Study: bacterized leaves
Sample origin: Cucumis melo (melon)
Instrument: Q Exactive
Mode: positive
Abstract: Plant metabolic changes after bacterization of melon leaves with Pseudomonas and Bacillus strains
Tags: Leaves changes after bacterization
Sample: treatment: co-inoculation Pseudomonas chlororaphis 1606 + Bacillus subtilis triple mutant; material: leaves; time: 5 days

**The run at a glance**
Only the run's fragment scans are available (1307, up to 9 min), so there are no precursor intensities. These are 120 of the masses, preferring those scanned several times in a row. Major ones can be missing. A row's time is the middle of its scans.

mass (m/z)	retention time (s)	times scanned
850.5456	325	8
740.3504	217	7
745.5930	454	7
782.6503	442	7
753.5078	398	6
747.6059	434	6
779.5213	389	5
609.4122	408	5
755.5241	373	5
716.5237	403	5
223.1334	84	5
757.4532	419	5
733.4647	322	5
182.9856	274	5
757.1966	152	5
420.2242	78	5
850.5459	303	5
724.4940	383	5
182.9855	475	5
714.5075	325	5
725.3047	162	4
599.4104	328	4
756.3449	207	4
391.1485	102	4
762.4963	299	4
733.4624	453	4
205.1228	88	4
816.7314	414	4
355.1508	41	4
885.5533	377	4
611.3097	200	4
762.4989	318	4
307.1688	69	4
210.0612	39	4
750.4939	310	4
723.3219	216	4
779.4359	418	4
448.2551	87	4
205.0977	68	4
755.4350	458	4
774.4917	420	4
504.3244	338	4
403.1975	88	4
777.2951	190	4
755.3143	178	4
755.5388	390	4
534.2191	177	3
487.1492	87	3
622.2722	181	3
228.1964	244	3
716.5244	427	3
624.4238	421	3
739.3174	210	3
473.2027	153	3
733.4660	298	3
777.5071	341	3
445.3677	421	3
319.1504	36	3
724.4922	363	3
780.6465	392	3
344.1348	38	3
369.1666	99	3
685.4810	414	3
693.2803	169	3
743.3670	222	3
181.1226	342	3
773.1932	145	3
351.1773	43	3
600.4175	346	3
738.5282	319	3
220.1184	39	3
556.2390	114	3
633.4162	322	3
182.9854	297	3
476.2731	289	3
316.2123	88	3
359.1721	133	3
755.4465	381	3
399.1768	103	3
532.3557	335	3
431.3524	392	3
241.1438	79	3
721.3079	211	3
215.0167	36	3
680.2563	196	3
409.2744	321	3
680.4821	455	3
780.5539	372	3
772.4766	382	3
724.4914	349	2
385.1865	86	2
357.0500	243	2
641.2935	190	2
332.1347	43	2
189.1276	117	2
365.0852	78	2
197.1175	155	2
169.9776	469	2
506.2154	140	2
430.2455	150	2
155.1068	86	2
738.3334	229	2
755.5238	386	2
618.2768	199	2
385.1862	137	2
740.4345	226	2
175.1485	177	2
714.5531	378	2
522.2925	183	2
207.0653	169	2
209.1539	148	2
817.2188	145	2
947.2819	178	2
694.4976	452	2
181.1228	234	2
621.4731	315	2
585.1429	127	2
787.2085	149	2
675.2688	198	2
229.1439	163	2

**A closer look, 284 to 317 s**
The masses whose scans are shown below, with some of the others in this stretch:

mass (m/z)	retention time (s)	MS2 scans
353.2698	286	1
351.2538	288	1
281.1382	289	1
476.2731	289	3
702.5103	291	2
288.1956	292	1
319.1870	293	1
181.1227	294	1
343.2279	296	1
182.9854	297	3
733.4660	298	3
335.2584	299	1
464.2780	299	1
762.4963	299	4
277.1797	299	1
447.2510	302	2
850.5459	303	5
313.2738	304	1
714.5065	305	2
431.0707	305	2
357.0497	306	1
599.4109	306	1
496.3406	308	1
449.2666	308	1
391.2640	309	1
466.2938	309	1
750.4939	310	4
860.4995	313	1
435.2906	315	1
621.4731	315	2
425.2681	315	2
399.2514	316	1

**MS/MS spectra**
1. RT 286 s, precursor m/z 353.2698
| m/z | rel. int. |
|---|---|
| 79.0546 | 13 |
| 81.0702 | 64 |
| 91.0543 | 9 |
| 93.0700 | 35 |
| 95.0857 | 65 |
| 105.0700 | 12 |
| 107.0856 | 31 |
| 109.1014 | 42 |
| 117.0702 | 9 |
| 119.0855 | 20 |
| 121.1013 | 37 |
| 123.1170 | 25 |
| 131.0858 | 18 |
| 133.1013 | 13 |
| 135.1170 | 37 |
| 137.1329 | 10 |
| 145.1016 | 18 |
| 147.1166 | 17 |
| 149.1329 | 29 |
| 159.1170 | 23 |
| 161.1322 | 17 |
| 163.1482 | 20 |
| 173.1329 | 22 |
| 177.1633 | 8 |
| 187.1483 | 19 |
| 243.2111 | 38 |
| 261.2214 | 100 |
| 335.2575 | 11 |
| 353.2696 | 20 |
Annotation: Composition C21H37O4+; not identified further.
Fragment ions: m/z 353.2696 C21H37O4+ (precursor); m/z 335.2575 C21H35O3+; m/z 261.2214 C18H29O+; m/z 243.2111 C18H27+; m/z 187.1483 C14H19+; m/z 177.1633 C13H21+; m/z 173.1329 C13H17+; m/z 163.1482 C12H19+; m/z 161.1322 C12H17+; m/z 159.1170 C12H15+; m/z 149.1329 C11H17+; m/z 147.1166 C11H15+; m/z 145.1016 C11H13+; m/z 137.1329 C10H17+; m/z 135.1170 C10H15+; m/z 133.1013 C10H13+; m/z 131.0858 C10H11+; m/z 123.1170 C9H15+; m/z 121.1013 C9H13+; m/z 119.0855 C9H11+; m/z 117.0702 C9H9+; m/z 109.1014 C8H13+; m/z 107.0856 C8H11+; m/z 105.0700 C8H9+; m/z 95.0857 C7H11+; m/z 93.0700 C7H9+; m/z 91.0543 C7H7+; m/z 81.0702 C6H9+; m/z 79.0546 C6H7+

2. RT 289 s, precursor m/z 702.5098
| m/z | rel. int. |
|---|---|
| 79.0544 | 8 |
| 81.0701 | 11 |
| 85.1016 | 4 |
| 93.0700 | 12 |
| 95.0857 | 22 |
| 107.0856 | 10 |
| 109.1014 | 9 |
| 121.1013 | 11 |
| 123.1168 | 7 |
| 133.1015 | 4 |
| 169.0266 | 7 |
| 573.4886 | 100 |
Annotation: Composition C38H73NO8P+; not identified further.
Fragment ions: m/z 573.4886 C37H65O4+; m/z 169.0266 C4H10O5P+; m/z 133.1015 C10H13+; m/z 123.1168 C9H15+; m/z 121.1013 C9H13+; m/z 109.1014 C8H13+; m/z 107.0856 C8H11+; m/z 95.0857 C7H11+; m/z 93.0700 C7H9+; m/z 85.1016 C6H13+; m/z 81.0701 C6H9+; m/z 79.0544 C6H7+

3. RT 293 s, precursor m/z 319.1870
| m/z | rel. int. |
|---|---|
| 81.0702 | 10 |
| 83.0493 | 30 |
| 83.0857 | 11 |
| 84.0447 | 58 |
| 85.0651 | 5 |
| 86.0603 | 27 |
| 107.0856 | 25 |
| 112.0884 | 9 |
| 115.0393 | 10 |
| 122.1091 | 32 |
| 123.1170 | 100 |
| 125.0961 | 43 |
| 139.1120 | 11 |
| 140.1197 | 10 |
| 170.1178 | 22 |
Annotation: Formula candidates: C14H27N2O6+, score 0.66. The first would be C14H26N2O6 as [M+H]+. If C14H27N2O6+: peaks explained: 170.1178 C9H16NO2+, 139.1120 C9H15O+, 125.0961 C8H13O+, 123.1170 C9H15+, 115.0393 C5H7O3+, 107.0856 C8H11+, 86.0603 C4H8NO+, 85.0651 C5H9O+, 84.0447 C4H6NO+, 83.0857 C6H11+, 83.0493 C5H7O+, 81.0702 C6H9+.

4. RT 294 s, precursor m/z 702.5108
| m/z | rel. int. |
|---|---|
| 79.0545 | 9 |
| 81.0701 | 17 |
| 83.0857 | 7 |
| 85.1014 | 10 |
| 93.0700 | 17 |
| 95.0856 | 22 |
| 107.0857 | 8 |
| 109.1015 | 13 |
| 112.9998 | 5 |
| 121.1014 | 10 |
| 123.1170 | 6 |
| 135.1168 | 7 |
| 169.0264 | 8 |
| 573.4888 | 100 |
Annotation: Composition C38H73NO8P+; not identified further. Likely class: Glycerophospholipids.
Fragment ions: m/z 573.4888 C37H65O4+; m/z 169.0264 C4H10O5P+; m/z 135.1168 C10H15+; m/z 123.1170 C9H15+; m/z 121.1014 C9H13+; m/z 112.9998 CH6O4P+; m/z 109.1015 C8H13+; m/z 107.0857 C8H11+; m/z 95.0856 C7H11+; m/z 93.0700 C7H9+; m/z 85.1014 C6H13+; m/z 83.0857 C6H11+; m/z 81.0701 C6H9+; m/z 79.0545 C6H7+

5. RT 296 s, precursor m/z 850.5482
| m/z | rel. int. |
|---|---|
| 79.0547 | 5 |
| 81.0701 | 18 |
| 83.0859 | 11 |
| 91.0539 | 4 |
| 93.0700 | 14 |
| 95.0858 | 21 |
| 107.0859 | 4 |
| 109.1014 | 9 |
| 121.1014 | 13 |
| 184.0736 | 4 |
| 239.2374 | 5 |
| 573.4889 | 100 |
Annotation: Lipid: PI 34:3 (C43H77O13P, [M+NH4]+). Sum composition; the individual chains are not resolved.
Fragment ions: m/z 573.4889 C37H65O4+; m/z 239.2374 C16H31O+; m/z 121.1014 C9H13+; m/z 109.1014 C8H13+; m/z 107.0859 C8H11+; m/z 95.0858 C7H11+; m/z 93.0700 C7H9+; m/z 91.0539 C7H7+; m/z 83.0859 C6H11+; m/z 81.0701 C6H9+; m/z 79.0547 C6H7+

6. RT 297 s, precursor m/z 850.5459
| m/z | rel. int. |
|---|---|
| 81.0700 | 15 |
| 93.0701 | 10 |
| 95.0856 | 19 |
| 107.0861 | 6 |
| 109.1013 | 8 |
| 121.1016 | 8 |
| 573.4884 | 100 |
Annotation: phosphatidylinositol; PI 34:3; C43H77O13P; [M+NH4]+.
Fragment ions: m/z 573.4884 C37H65O4+; m/z 121.1016 C9H13+; m/z 109.1013 C8H13+; m/z 107.0861 C8H11+; m/z 95.0856 C7H11+; m/z 93.0701 C7H9+; m/z 81.0700 C6H9+

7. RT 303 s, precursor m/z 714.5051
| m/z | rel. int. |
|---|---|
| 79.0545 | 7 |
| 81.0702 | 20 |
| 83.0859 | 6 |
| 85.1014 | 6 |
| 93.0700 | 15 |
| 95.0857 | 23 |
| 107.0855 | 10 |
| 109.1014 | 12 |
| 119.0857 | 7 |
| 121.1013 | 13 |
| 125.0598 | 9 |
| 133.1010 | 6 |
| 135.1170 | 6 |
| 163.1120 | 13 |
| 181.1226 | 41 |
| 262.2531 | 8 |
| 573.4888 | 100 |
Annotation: phosphatidylethanolamine; PE 34:3; C39H72NO8P; [M+H]+.
Fragment ions: m/z 573.4888 C37H65O4+; m/z 262.2531 C18H32N+; m/z 181.1226 C11H17O2+; m/z 163.1120 C11H15O+; m/z 135.1170 C10H15+; m/z 133.1010 C10H13+; m/z 125.0598 C7H9O2+; m/z 121.1013 C9H13+; m/z 119.0857 C9H11+; m/z 109.1014 C8H13+; m/z 107.0855 C8H11+; m/z 95.0857 C7H11+; m/z 93.0700 C7H9+; m/z 85.1014 C6H13+; m/z 83.0859 C6H11+; m/z 81.0702 C6H9+; m/z 79.0545 C6H7+

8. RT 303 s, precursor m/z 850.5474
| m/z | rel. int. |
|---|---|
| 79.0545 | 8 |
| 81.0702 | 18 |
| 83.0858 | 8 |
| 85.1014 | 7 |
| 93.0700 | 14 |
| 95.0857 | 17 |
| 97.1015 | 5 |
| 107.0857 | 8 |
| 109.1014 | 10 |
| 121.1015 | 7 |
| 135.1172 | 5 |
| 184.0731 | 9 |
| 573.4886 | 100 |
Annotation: phosphatidylinositol; PI 34:3; C43H77O13P; [M+NH4]+. Sum composition; the individual chains are not resolved.
Fragment ions: m/z 573.4886 C37H65O4+; m/z 135.1172 C10H15+; m/z 121.1015 C9H13+; m/z 109.1014 C8H13+; m/z 107.0857 C8H11+; m/z 97.1015 C7H13+; m/z 95.0857 C7H11+; m/z 93.0700 C7H9+; m/z 85.1014 C6H13+; m/z 83.0858 C6H11+; m/z 81.0702 C6H9+; m/z 79.0545 C6H7+

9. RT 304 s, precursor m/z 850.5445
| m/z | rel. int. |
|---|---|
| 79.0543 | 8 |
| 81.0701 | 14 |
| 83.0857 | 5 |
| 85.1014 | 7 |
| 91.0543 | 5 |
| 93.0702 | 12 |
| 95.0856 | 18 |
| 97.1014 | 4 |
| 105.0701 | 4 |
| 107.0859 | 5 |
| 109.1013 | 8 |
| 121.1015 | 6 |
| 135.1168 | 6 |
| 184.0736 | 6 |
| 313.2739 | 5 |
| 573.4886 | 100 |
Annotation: Level 3: PI 34:3 | C43H77O13P | [M+NH4]+. Sum composition; the individual chains are not resolved.
Fragment ions: m/z 573.4886 C37H65O4+; m/z 313.2739 C19H37O3+; m/z 135.1168 C10H15+; m/z 121.1015 C9H13+; m/z 109.1013 C8H13+; m/z 107.0859 C8H11+; m/z 105.0701 C8H9+; m/z 97.1014 C7H13+; m/z 95.0856 C7H11+; m/z 93.0702 C7H9+; m/z 91.0543 C7H7+; m/z 85.1014 C6H13+; m/z 83.0857 C6H11+; m/z 81.0701 C6H9+; m/z 79.0543 C6H7+

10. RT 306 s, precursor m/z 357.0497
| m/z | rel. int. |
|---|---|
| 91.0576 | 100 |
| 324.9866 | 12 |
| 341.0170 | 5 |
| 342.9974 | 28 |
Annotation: Formula candidates: C15H18ClN2O2S2+, score 0.18.

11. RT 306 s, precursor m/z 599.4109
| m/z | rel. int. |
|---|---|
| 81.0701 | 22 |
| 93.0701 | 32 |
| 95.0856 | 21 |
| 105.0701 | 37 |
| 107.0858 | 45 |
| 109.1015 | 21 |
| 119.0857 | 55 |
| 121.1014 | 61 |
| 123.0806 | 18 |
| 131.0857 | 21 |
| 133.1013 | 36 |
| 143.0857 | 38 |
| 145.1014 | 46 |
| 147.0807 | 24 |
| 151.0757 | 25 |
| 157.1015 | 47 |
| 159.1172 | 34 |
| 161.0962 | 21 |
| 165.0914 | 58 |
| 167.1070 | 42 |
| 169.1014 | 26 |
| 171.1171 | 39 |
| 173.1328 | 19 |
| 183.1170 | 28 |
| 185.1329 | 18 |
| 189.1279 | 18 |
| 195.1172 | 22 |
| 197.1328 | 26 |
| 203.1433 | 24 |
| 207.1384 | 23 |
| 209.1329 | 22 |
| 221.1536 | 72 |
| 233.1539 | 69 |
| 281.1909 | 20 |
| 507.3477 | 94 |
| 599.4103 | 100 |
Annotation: Composition C40H55O4+; not identified further. Likely class: Prenol lipids.
Fragment ions: m/z 599.4103 C40H55O4+ (precursor); m/z 507.3477 C33H47O4+; m/z 281.1909 C20H25O+; m/z 233.1539 C15H21O2+; m/z 221.1536 C14H21O2+; m/z 209.1329 C16H17+; m/z 207.1384 C13H19O2+; m/z 203.1433 C14H19O+; m/z 197.1328 C15H17+; m/z 195.1172 C15H15+; m/z 189.1279 C13H17O+; m/z 185.1329 C14H17+; m/z 183.1170 C14H15+; m/z 173.1328 C13H17+; m/z 171.1171 C13H15+; m/z 169.1014 C13H13+; m/z 167.1070 C10H15O2+; m/z 165.0914 C10H13O2+; m/z 161.0962 C11H13O+; m/z 159.1172 C12H15+; m/z 157.1015 C12H13+; m/z 151.0757 C9H11O2+; m/z 147.0807 C10H11O+; m/z 145.1014 C11H13+; m/z 143.0857 C11H11+; m/z 133.1013 C10H13+; m/z 131.0857 C10H11+; m/z 123.0806 C8H11O+; m/z 121.1014 C9H13+; m/z 119.0857 C9H11+; m/z 109.1015 C8H13+; m/z 107.0858 C8H11+; m/z 105.0701 C8H9+; m/z 95.0856 C7H11+; m/z 93.0701 C7H9+; m/z 81.0701 C6H9+

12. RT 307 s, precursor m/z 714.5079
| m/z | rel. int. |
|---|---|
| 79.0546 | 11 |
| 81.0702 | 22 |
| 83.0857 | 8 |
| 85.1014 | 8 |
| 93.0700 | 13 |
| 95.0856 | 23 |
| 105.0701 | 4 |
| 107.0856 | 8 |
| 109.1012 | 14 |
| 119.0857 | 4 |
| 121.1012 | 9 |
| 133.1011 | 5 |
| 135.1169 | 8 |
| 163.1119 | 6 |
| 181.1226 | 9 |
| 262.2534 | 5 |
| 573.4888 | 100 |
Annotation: phosphatidylethanolamine; PE 34:3; C39H72NO8P; [M+H]+.
Fragment ions: m/z 573.4888 C37H65O4+; m/z 262.2534 C18H32N+; m/z 181.1226 C11H17O2+; m/z 163.1119 C11H15O+; m/z 135.1169 C10H15+; m/z 133.1011 C10H13+; m/z 121.1012 C9H13+; m/z 119.0857 C9H11+; m/z 109.1012 C8H13+; m/z 107.0856 C8H11+; m/z 105.0701 C8H9+; m/z 95.0856 C7H11+; m/z 93.0700 C7H9+; m/z 85.1014 C6H13+; m/z 83.0857 C6H11+; m/z 81.0702 C6H9+; m/z 79.0546 C6H7+

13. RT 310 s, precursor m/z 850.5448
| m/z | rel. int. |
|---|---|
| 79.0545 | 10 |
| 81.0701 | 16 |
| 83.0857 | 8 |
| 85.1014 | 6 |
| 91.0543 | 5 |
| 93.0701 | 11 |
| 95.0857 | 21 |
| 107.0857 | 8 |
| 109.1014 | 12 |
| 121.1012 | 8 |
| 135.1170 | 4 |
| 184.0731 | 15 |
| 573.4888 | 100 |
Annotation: Fragments are those of a phosphatidylinositol. Mass fits PI 34:3, C43H77O13P, as [M+NH4]+. Only the total of carbons and double bonds is known.
Fragment ions: m/z 573.4888 C37H65O4+; m/z 135.1170 C10H15+; m/z 121.1012 C9H13+; m/z 109.1014 C8H13+; m/z 107.0857 C8H11+; m/z 95.0857 C7H11+; m/z 93.0701 C7H9+; m/z 91.0543 C7H7+; m/z 85.1014 C6H13+; m/z 83.0857 C6H11+; m/z 81.0701 C6H9+; m/z 79.0545 C6H7+

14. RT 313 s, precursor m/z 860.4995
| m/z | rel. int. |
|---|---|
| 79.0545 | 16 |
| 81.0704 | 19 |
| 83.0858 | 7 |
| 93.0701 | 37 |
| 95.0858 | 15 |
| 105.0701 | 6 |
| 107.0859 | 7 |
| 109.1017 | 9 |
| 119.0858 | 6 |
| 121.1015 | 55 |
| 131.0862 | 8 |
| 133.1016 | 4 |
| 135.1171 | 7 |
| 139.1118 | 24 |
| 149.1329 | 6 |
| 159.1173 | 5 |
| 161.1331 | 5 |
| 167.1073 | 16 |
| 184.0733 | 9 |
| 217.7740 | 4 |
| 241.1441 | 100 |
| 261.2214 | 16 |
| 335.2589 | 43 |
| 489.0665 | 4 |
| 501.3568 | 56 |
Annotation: Low-mass fragments fit 167.1073 C10H15O2+, 161.1331 C12H17+, 149.1329 C11H17+, 139.1118 C9H15O+, 135.1171 C10H15+, 131.0862 C10H11+, 121.1015 C9H13+, 119.0858 C9H11+, 109.1017 C8H13+, 107.0859 C8H11+, 105.0701 C8H9+, 95.0858 C7H11+, 93.0701 C7H9+, 83.0858 C6H11+, 81.0704 C6H9+, 79.0545 C6H7+.

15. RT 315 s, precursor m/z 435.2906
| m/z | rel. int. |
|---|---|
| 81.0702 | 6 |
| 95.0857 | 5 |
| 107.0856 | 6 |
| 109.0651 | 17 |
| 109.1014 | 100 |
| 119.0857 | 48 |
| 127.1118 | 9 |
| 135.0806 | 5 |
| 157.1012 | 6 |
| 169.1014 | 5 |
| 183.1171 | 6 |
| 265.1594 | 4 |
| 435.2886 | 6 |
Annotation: Composition C29H39O3+; not identified further.
Fragment ions: m/z 435.2886 C29H39O3+ (precursor); m/z 265.1594 C19H21O+; m/z 183.1171 C14H15+; m/z 169.1014 C13H13+; m/z 157.1012 C12H13+; m/z 135.0806 C9H11O+; m/z 127.1118 C8H15O+; m/z 119.0857 C9H11+; m/z 109.1014 C8H13+; m/z 109.0651 C7H9O+; m/z 107.0856 C8H11+; m/z 95.0857 C7H11+; m/z 81.0702 C6H9+

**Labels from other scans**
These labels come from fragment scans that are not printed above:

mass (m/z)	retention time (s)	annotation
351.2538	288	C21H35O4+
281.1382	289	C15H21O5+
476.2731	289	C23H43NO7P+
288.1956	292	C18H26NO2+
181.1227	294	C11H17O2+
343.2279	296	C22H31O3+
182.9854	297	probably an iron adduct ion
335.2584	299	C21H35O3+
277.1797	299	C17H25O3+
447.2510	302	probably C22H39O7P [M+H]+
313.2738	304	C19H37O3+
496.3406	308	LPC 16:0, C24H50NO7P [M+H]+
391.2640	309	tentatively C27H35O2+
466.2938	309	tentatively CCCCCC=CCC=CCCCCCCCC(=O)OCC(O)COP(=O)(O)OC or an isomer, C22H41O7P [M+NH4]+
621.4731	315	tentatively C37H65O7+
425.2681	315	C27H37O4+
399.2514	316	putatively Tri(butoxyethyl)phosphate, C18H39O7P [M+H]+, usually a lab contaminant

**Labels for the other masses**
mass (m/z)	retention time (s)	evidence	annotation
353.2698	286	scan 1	C21H37O4+
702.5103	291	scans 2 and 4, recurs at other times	C38H73NO8P+ (perhaps background, or a peak's tail)
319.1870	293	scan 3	no label
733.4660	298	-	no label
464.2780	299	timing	probably [M+NH4]+ of the molecule that gives 447.2510 (C22H39O7P)
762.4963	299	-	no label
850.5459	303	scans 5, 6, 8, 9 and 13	PI 34:3, C43H77O13P [M+NH4]+
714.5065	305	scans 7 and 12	PE 34:3, C39H72NO8P [M+H]+
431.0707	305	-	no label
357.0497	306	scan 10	no label
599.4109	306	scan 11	C40H55O4+
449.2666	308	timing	probably [M+H]+ of the molecule that gives 466.2938 (tentatively CCCCCC=CCC=CCCCCCCCC(=O)OCC(O)COP(=O)(O)OC or an isomer)
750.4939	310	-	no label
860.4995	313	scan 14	no label
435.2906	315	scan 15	C29H39O3+

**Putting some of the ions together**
- At 302 s, 2 masses probably come from one molecule, C22H39O7P: 447.2510 [M+H]+ and 464.2780 [M+NH4]+.
- At 309 s, 2 masses probably come from one molecule, tentatively CCCCCC=CCC=CCCCCCCCC(=O)OCC(O)COP(=O)(O)OC or an isomer (C22H41O7P): 466.2938 [M+NH4]+ and 449.2666 [M+H]+.